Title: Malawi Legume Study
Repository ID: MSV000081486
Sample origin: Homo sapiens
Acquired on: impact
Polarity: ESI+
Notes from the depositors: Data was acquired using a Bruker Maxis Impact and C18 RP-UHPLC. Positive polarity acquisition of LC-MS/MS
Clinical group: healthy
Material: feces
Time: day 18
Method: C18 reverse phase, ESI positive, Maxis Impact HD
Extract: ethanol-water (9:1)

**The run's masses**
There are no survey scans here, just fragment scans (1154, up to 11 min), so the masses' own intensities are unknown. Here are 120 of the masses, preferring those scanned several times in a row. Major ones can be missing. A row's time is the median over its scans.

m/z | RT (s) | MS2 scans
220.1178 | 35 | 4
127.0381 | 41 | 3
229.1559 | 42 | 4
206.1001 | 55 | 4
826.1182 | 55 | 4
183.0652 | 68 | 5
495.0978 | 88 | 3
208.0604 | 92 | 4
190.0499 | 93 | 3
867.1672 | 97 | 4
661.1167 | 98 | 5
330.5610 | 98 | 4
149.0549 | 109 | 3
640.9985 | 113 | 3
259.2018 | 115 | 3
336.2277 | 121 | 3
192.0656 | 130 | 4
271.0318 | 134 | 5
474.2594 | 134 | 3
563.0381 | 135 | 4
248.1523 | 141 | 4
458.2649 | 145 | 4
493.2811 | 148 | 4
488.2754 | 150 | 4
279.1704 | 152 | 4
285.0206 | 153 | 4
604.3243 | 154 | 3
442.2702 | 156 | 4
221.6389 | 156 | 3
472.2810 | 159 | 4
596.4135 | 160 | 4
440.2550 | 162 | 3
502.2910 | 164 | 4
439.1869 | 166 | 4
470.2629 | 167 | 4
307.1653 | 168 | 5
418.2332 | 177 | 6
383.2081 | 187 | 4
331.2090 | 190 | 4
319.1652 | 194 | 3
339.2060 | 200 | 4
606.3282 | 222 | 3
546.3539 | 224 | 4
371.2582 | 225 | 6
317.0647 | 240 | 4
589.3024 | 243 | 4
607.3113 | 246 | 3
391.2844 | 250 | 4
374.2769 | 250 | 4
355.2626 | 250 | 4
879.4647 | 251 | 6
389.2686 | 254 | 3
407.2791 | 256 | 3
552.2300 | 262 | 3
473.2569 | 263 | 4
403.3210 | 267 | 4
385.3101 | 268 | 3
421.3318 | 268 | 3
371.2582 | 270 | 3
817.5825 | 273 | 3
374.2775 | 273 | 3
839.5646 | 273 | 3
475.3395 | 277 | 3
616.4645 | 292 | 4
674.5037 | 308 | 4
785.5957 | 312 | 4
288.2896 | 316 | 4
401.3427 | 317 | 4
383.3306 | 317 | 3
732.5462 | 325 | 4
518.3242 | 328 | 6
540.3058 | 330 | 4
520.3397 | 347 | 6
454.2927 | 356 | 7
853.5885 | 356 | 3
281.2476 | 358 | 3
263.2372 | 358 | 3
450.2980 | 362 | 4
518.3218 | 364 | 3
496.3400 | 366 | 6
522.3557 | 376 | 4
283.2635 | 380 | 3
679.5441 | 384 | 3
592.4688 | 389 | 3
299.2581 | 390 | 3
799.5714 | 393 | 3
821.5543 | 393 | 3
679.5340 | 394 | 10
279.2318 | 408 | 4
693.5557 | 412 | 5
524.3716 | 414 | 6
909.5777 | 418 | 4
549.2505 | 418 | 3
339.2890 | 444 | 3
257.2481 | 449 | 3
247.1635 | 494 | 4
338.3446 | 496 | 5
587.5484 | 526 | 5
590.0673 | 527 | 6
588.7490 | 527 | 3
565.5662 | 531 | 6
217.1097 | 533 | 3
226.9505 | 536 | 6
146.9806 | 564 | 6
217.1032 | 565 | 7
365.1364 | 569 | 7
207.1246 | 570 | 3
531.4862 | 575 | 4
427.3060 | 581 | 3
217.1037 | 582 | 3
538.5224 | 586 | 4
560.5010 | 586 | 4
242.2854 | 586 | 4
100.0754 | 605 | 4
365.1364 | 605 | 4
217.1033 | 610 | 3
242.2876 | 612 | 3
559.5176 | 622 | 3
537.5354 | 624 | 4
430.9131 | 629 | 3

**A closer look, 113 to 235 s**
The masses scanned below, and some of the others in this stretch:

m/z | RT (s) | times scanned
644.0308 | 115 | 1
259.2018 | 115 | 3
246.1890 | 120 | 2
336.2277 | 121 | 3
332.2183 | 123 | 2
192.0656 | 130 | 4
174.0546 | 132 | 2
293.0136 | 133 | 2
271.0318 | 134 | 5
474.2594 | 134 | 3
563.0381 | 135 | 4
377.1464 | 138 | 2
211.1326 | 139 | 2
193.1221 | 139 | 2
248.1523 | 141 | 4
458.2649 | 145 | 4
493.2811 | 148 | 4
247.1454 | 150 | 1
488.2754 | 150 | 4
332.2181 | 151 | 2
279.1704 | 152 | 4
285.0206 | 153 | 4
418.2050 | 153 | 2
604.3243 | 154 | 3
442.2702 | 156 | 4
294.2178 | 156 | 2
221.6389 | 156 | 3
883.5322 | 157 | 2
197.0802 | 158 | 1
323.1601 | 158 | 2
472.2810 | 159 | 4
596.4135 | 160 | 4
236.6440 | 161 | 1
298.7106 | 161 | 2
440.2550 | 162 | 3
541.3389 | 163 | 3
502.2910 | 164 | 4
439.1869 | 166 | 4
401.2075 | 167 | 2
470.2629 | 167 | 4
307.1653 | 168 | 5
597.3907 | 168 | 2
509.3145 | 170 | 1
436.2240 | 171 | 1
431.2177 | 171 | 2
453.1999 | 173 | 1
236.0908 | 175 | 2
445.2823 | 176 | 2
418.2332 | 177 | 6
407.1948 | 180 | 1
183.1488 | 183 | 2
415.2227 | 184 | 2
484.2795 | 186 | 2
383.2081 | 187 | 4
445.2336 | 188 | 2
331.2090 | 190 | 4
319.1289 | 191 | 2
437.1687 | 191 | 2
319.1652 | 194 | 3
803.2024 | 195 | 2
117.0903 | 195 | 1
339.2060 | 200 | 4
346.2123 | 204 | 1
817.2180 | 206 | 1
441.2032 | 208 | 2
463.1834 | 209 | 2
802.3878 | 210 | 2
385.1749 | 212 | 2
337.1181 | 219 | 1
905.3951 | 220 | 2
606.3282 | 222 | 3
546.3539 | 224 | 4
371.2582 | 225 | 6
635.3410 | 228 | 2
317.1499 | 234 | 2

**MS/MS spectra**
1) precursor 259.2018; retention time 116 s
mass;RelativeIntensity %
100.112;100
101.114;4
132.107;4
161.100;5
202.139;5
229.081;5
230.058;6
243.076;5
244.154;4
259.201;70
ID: C13H27N2O3+; most likely C13H26N2O3 as [M+H]+. No structure assigned. (p = 0.91). Likely class: Carboxylic acids and derivatives.
Structure candidates for C13H26N2O3 [M+H]+, most likely first: CC(C)CC(NC(=O)C(C(C)C)N(C)C)C(=O)O: 11%; CNC(CC(C)C)C(=O)NC(CC(C)C)C(=O)O: 8%; none of these: 81%

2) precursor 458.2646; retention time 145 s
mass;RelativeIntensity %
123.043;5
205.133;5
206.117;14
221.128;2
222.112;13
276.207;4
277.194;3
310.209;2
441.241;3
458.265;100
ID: Fragments: 222.112 C12H16NO3+, 206.117 C12H16NO2+, 205.133 C12H17N2O+, 123.043 C7H7O2+. C25H36N3O5+; most likely C25H35N3O5 as [M+H]+. No structure assigned. (p = 0.95) Likely class: Phenols.

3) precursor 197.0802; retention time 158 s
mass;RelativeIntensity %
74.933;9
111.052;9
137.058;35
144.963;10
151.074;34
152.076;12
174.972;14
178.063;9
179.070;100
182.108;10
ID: Precursor loses H2O to 179.070, CH2O2 to 151.074, C2H4O2 to 137.058. C10H13O4+; most likely C10H12O4 as [M+H]+. No structure assigned. (p = 0.83).
Structure candidates for C10H12O4 [M+H]+, most likely first: Xanthoxylin, COc1cc(O)c(C(C)=O)c(OC)c1: 39%; 2',6'-Dimethoxy-4'-hydroxyacetophenone, COc1cc(O)cc(OC)c1C(C)=O: 3%; Curvulide B1, CC1OC(=O)C=CC(O)C=CC2OC12: 3%; none of these: 55%

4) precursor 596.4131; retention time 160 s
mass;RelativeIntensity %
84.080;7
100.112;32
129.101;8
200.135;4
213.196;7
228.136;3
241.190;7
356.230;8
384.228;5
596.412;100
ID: By mass alone: 100.112 C6H14N+, 84.080 C5H10N+. Often a marker: 84.080 (lysine or pipecolate immonium); isomers are possible. No formula scored well. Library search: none.

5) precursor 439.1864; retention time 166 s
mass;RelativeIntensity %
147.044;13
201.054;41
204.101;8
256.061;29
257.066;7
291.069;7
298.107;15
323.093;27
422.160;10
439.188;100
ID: Peaks explained: 256.061 C14H10NO4+, 201.054 C12H9O3+. The ion is C24H27N2O6+. (p = 0.94)

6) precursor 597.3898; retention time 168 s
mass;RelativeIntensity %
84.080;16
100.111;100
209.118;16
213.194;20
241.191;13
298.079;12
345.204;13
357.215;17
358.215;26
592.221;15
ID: By mass alone: 100.111 C6H14N+, 84.080 C5H10N+. Often a marker: 84.080 (lysine or pipecolate immonium); isomers are possible. No formula scored well. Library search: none.

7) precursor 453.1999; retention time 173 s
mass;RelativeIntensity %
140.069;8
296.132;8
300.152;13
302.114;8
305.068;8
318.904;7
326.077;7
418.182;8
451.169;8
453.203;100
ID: C23H30N2NaO6+; most likely C23H30N2O6 as [M+Na]+. No structure assigned. (p = 0.93) Likely class: Phenols. Another ion of the same compound would help confirm this.

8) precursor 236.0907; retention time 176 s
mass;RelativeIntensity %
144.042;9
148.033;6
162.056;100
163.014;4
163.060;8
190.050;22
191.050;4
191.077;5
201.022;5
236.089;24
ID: C12H14NO4+; most likely C12H13NO4 as [M+H]+. No structure assigned. A better scan would help confirm this. (p = 0.90)

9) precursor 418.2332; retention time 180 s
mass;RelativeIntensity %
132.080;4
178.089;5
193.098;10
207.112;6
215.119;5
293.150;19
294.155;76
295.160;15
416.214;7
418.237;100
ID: Best ion formula, uncertain: C23H28N7O+. A better scan would help confirm this.

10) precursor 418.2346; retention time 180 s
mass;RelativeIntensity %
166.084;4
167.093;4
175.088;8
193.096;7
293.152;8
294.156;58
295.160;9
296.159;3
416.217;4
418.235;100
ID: C23H28N7O+; most likely C23H27N7O as [M+H]+. No structure assigned. A better scan would help confirm this. (p = 0.70).
Structure candidates for C23H27N7O [M+H]+, most likely first: O=C1NCC2(CCCC2)n2c1cc1cnc(Nc3ccc(N4CCCCC4)cn3)nc12: 13%; [C-]#[N+]c1c(C2CCNCC2)cc(Nc2cc(C)[nH]n2)nc1NCCOc1ccccc1: 5%; none of these: 82%

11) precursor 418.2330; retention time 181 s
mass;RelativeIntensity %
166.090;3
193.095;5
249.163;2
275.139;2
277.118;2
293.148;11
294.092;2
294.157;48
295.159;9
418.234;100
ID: C23H28N7O+; most likely C23H27N7O as [M+H]+. No structure assigned. A better scan would help confirm this. (p = 0.70).
Structure candidates for C23H27N7O [M+H]+, most likely first: O=C1NCC2(CCCC2)n2c1cc1cnc(Nc3ccc(N4CCCCC4)cn3)nc12: 13%; [C-]#[N+]c1c(C2CCNCC2)cc(Nc2cc(C)[nH]n2)nc1NCCOc1ccccc1: 5%; none of these: 82%

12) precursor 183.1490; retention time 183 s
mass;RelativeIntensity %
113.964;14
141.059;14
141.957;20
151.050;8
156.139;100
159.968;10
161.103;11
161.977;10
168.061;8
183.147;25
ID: Precursor loses HCN to 156.139. C10H19N2O+; most likely C10H18N2O as [M+H]+. No structure assigned. A better scan would help confirm this. (p = 0.75)

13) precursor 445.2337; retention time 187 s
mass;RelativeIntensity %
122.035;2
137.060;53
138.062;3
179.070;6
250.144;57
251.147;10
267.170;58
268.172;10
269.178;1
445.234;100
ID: Assigned ions: 267.170 C14H23N2O3+, 250.144 C14H20NO3+, 137.060 C8H9O2+. Tentatively JBIR-94, COc1cc(CCC(=O)NCCCCNC(=O)CCc2ccc(O)c(OC)c2)ccc1O (C24H32N2O6, [M+H]+). (p = 0.67). Likely class: Phenols.
Structure candidates for C24H32N2O6 [M+H]+, most likely first: JBIR-94, COc1cc(CCC(=O)NCCCCNC(=O)CCc2ccc(O)c(OC)c2)ccc1O: 67%; none of these: 33%

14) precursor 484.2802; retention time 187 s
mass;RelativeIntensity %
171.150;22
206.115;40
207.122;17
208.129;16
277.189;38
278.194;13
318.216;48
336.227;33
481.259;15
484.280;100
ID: Fragment formulas: 336.227 C18H30N3O3+, 318.216 C18H28N3O2+. Best ion formula, uncertain: C27H38N3O5+. (p = 0.58).
Structure candidates for C27H37N3O5 [M+H]+, most likely first: CC(=O)NCCCCN(CCCNC(=O)CCc1ccc(O)cc1)C(=O)CCc1ccc(O)cc1: 31%; none of these: 69%

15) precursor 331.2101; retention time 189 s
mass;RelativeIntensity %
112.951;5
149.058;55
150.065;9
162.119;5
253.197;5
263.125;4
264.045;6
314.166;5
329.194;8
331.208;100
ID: No formula scored well. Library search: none.

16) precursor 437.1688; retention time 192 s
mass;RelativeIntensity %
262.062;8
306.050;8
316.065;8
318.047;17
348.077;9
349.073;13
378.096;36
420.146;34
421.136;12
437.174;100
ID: Precursor loses C3H9N to 378.096. Best ion formula, uncertain: C24H25N2O6+. A better scan would help confirm this. (p = 0.74)

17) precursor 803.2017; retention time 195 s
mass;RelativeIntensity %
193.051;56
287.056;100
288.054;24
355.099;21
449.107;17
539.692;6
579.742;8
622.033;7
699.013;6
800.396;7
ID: Assigned product ions: 287.056 C15H11O6+, 193.051 C10H9O4+. C37H39O20+; most likely C37H38O20 as [M+H]+. No structure assigned. (p = 0.80) Likely class: Flavonoids.

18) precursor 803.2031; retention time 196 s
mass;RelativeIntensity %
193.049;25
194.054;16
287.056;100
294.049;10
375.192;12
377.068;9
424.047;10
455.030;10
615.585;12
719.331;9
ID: Assigned product ions: 455.030 C14H15O17+, 377.068 C21H13O7+, 287.056 C15H11O6+, 193.049 C10H9O4+. Best ion formula, uncertain: C37H39O20+. (p = 0.67)

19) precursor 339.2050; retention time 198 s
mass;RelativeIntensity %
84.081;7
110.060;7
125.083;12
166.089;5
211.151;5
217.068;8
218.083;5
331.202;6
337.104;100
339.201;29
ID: Best ion formula, uncertain: C21H27N2O2+. A better scan would help confirm this. Much of the strong signal is not assigned to this ion.

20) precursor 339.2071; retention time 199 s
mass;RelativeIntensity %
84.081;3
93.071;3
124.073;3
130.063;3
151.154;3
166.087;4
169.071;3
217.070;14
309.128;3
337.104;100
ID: Best ion formula, uncertain: C21H27N2O2+. A better scan would help confirm this. Much of the strong signal is not assigned to this ion.

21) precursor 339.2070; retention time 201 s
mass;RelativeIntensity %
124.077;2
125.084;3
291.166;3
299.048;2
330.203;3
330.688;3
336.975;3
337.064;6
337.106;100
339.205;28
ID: Best ion formula, uncertain: C21H27N2O2+. A better scan would help confirm this. Much of the strong signal is not assigned to this ion.

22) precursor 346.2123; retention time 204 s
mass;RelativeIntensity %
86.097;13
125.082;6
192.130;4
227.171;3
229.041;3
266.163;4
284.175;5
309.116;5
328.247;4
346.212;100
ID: By mass alone: 86.097 C5H12N+. Often a marker: 86.097 (leucine or isoleucine immonium); isomers are possible. No formula scored well. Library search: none.

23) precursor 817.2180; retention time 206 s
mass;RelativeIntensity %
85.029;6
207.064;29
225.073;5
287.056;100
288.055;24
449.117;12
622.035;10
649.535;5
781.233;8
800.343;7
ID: Assigned product ions: 287.056 C15H11O6+, 207.064 C11H11O4+, 85.029 C4H5O2+. C38H41O20+; most likely C38H40O20 as [M+H]+. No structure assigned. (p = 0.73) Likely class: Flavonoids.

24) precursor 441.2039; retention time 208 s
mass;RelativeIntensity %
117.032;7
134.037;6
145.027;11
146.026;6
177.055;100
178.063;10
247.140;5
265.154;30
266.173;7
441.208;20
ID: Fragment formulas: 265.154 C14H21N2O3+, 177.055 C10H9O3+, 117.032 C8H5O+. [M+H]+ of C24H28N2O6; probably Diferuloyl putrescine, COc1cc(C=CC(=O)NCCCCNC(=O)C=Cc2ccc(O)c(OC)c2)ccc1O or a near isomer. (p = 0.75). Likely class: Cinnamic acids and derivatives.
Structure candidates for C24H28N2O6 [M+H]+, most likely first: Diferuloyl putrescine, COc1cc(C=CC(=O)NCCCCNC(=O)C=Cc2ccc(O)c(OC)c2)ccc1O: 43%; COc1ccc(C=CC(=O)NCCCCNC(=O)C=Cc2ccc(OC)c(O)c2)cc1O: 9%; COc1cc(C=CC(=O)N(CCCCN)C(=O)C=Cc2ccc(O)c(OC)c2)ccc1O: 4%; none of these: 44%

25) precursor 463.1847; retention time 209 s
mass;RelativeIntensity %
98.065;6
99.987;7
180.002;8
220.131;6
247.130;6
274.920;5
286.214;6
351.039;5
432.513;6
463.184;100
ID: Elutes with scan 24, and the two masses fit one molecule, C24H28N2O6, as [M+H]+ there and [M+Na]+ here. Tentatively Diferuloyl putrescine, COc1cc(C=CC(=O)NCCCCNC(=O)C=Cc2ccc(O)c(OC)c2)ccc1O (C24H28N2O6, [M+Na]+). (p = 0.66). Likely class: Cinnamic acids and derivatives. A better scan would help confirm this.
Structure candidates for C24H28N2O6 [M+Na]+, most likely first: Diferuloyl putrescine, COc1cc(C=CC(=O)NCCCCNC(=O)C=Cc2ccc(O)c(OC)c2)ccc1O: 66%; COc1ccc(C=CC(=O)NCCCCNC(=O)C=Cc2ccc(OC)c(O)c2)cc1O: 6%; none of these: 28%

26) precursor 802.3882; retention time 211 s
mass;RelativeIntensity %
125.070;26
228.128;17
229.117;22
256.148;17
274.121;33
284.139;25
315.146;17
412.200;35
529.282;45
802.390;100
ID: C40H52N9O9+; most likely C40H51N9O9 as [M+H]+. No structure assigned. (p = 0.83). Likely class: Carboxylic acids and derivatives. A better scan would help confirm this.
Structure candidates for C40H51N9O9 [M+H]+, most likely first: CC(C)C(NC(=O)C(CCC(N)=O)NC(=O)C(Cc1c[nH]c2ccccc12)NC(=O)C1CCCN1C(=O)C(Cc1c[nH]c2ccccc12)NC(=O)C(N)CO)C(=O)O (in silico): 14%; none of these: 86%

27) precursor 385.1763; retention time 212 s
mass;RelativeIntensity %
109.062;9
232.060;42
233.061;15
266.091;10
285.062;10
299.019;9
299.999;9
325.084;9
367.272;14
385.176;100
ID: Fragment formulas: 232.060 C12H10NO4+, 109.062 C2H9N2O3+. Best ion formula, uncertain: C21H25N2O5+.

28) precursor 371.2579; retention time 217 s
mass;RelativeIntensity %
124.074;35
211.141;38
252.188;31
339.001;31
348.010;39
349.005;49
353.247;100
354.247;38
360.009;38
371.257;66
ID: Precursor loses H2O to 353.247. Best ion formula, uncertain: C24H35O3+. Much of the strong signal is not assigned to this ion.

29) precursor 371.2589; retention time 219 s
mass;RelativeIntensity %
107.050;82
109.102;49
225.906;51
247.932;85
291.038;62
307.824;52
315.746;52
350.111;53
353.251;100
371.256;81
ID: Fragment formulas: 109.102 C8H13+, 107.050 C7H7O+. Best ion formula, uncertain: C24H35O3+. Much of the strong signal is not assigned to this ion.

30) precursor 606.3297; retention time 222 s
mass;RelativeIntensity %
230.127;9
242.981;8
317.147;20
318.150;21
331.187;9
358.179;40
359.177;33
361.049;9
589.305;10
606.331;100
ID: Precursor loses NH3 to 589.305. No formula scored well. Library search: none.

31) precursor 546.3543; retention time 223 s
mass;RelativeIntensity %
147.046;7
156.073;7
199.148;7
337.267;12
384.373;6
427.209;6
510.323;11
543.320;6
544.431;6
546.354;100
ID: The ion is C30H48N3O6+. A better scan would help confirm this.

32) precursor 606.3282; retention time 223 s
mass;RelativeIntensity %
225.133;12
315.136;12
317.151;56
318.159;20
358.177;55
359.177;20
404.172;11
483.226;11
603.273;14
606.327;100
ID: Best ion formula, uncertain: C33H44N5O6+. Another ion of the same compound would help confirm this. (p = 0.86)

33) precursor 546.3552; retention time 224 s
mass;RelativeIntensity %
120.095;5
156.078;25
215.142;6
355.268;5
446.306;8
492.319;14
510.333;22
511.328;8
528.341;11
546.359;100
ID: Precursor loses 2 H2O to 510.333. Assigned product ions: 528.341 C30H46N3O5+, 510.333 C30H44N3O4+. Best ion formula, uncertain: C30H48N3O6+. (p = 0.61)

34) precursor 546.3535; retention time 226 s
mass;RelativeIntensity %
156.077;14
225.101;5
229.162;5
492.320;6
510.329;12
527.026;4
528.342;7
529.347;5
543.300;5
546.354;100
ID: Precursor loses H2O to 528.342, 2 H2O to 510.329, 3 H2O to 492.320. Assigned product ions: 510.329 C30H44N3O4+, 156.077 C6H10N3O2+. Best ion formula, uncertain: C30H48N3O6+.

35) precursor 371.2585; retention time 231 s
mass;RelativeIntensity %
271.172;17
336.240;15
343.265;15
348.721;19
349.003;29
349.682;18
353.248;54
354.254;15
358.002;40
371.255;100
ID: Precursor loses H2O to 353.248, CO to 343.265. No formula scored well. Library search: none.

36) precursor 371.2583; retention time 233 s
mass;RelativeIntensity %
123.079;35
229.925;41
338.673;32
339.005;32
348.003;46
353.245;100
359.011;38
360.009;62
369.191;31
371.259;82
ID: Precursor loses H2O to 353.245. Best ion formula, uncertain: C24H35O3+. Much of the strong signal is not assigned to this ion.

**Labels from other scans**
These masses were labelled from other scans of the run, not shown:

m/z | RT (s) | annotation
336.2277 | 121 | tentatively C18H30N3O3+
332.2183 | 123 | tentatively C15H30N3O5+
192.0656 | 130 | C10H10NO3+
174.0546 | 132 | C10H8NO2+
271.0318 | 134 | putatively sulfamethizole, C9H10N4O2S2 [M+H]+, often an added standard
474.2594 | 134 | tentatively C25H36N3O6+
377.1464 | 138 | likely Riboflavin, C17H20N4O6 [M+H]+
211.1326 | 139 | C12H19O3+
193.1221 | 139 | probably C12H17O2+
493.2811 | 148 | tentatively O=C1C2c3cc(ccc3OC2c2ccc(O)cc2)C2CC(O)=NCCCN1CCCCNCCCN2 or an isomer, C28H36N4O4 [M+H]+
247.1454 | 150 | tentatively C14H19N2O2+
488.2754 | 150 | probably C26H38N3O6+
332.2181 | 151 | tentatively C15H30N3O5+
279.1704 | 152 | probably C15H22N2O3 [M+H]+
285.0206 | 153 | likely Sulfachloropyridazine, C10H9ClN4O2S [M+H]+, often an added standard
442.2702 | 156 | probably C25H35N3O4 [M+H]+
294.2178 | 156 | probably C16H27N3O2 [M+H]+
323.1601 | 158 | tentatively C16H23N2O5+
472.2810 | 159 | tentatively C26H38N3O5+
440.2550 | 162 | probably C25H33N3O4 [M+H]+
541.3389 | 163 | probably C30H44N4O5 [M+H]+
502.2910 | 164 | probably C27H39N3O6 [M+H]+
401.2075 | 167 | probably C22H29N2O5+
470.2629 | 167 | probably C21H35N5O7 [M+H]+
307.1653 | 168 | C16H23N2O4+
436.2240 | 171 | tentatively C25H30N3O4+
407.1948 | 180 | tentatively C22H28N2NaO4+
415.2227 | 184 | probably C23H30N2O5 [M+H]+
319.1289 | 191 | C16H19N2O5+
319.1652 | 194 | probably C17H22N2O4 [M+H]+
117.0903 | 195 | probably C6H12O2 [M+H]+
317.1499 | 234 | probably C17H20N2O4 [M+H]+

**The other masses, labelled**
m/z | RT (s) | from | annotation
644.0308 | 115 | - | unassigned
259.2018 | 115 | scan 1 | probably C13H26N2O3 [M+H]+
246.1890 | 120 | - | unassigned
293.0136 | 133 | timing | probably [M+Na]+ of the molecule that gives 271.0318 (putatively sulfamethizole), often an added standard
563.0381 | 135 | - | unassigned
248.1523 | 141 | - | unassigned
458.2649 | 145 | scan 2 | probably C25H35N3O5 [M+H]+
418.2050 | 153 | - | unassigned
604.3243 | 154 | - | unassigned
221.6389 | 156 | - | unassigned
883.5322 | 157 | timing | probably [2M+H]+ of the molecule that gives 442.2702 (C25H35N3O4)
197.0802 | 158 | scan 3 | probably C10H12O4 [M+H]+
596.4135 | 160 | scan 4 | unassigned
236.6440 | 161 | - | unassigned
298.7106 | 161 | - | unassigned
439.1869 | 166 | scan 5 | C24H27N2O6+
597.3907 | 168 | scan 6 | unassigned
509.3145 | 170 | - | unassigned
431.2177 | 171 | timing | probably [M+H]+ of the molecule that gives 453.1999 (C23H30N2O6)
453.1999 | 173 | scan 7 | probably C23H30N2O6 [M+Na]+
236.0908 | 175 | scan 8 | probably C12H13NO4 [M+H]+
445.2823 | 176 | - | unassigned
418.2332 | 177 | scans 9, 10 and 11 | probably C23H27N7O [M+H]+
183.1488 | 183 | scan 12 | probably C10H18N2O [M+H]+
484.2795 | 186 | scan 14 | tentatively C27H38N3O5+
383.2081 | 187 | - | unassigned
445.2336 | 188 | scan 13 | tentatively JBIR-94, C24H32N2O6 [M+H]+
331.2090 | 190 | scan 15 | unassigned
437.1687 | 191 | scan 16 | tentatively C24H25N2O6+
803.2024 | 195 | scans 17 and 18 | probably C37H38O20 [M+H]+
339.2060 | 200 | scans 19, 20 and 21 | tentatively C21H27N2O2+ (the spectrum may be mixed)
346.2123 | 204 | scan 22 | unassigned
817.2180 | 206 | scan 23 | probably C38H40O20 [M+H]+
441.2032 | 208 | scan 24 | likely Diferuloyl putrescine or an isomer, C24H28N2O6 [M+H]+
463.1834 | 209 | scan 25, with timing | probably [M+Na]+ of the molecule that gives 441.2032 (likely Diferuloyl putrescine or an isomer)
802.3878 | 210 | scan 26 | probably C40H51N9O9 [M+H]+
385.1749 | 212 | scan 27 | tentatively C21H25N2O5+
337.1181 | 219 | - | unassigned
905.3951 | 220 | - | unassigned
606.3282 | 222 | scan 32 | tentatively C33H44N5O6+
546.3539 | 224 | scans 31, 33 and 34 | probably C30H48N3O6+
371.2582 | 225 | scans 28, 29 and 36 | tentatively C24H35O3+ (the spectrum may be mixed)
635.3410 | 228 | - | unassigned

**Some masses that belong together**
- At 134 s, 2 masses probably come from one molecule, putatively sulfamethizole (C9H10N4O2S2), often an added standard: 271.0318 [M+H]+ and 293.0136 [M+Na]+.
- At 156 s, 2 masses probably come from one molecule, C25H35N3O4: 442.2702 [M+H]+ and 883.5322 [2M+H]+.
- At 173 s, 2 masses probably come from one molecule, C23H30N2O6: 453.1999 [M+Na]+ and 431.2177 [M+H]+.
- At 208 s, 2 masses probably come from one molecule, likely Diferuloyl putrescine or an isomer (C24H28N2O6): 441.2032 [M+H]+ and 463.1834 [M+Na]+.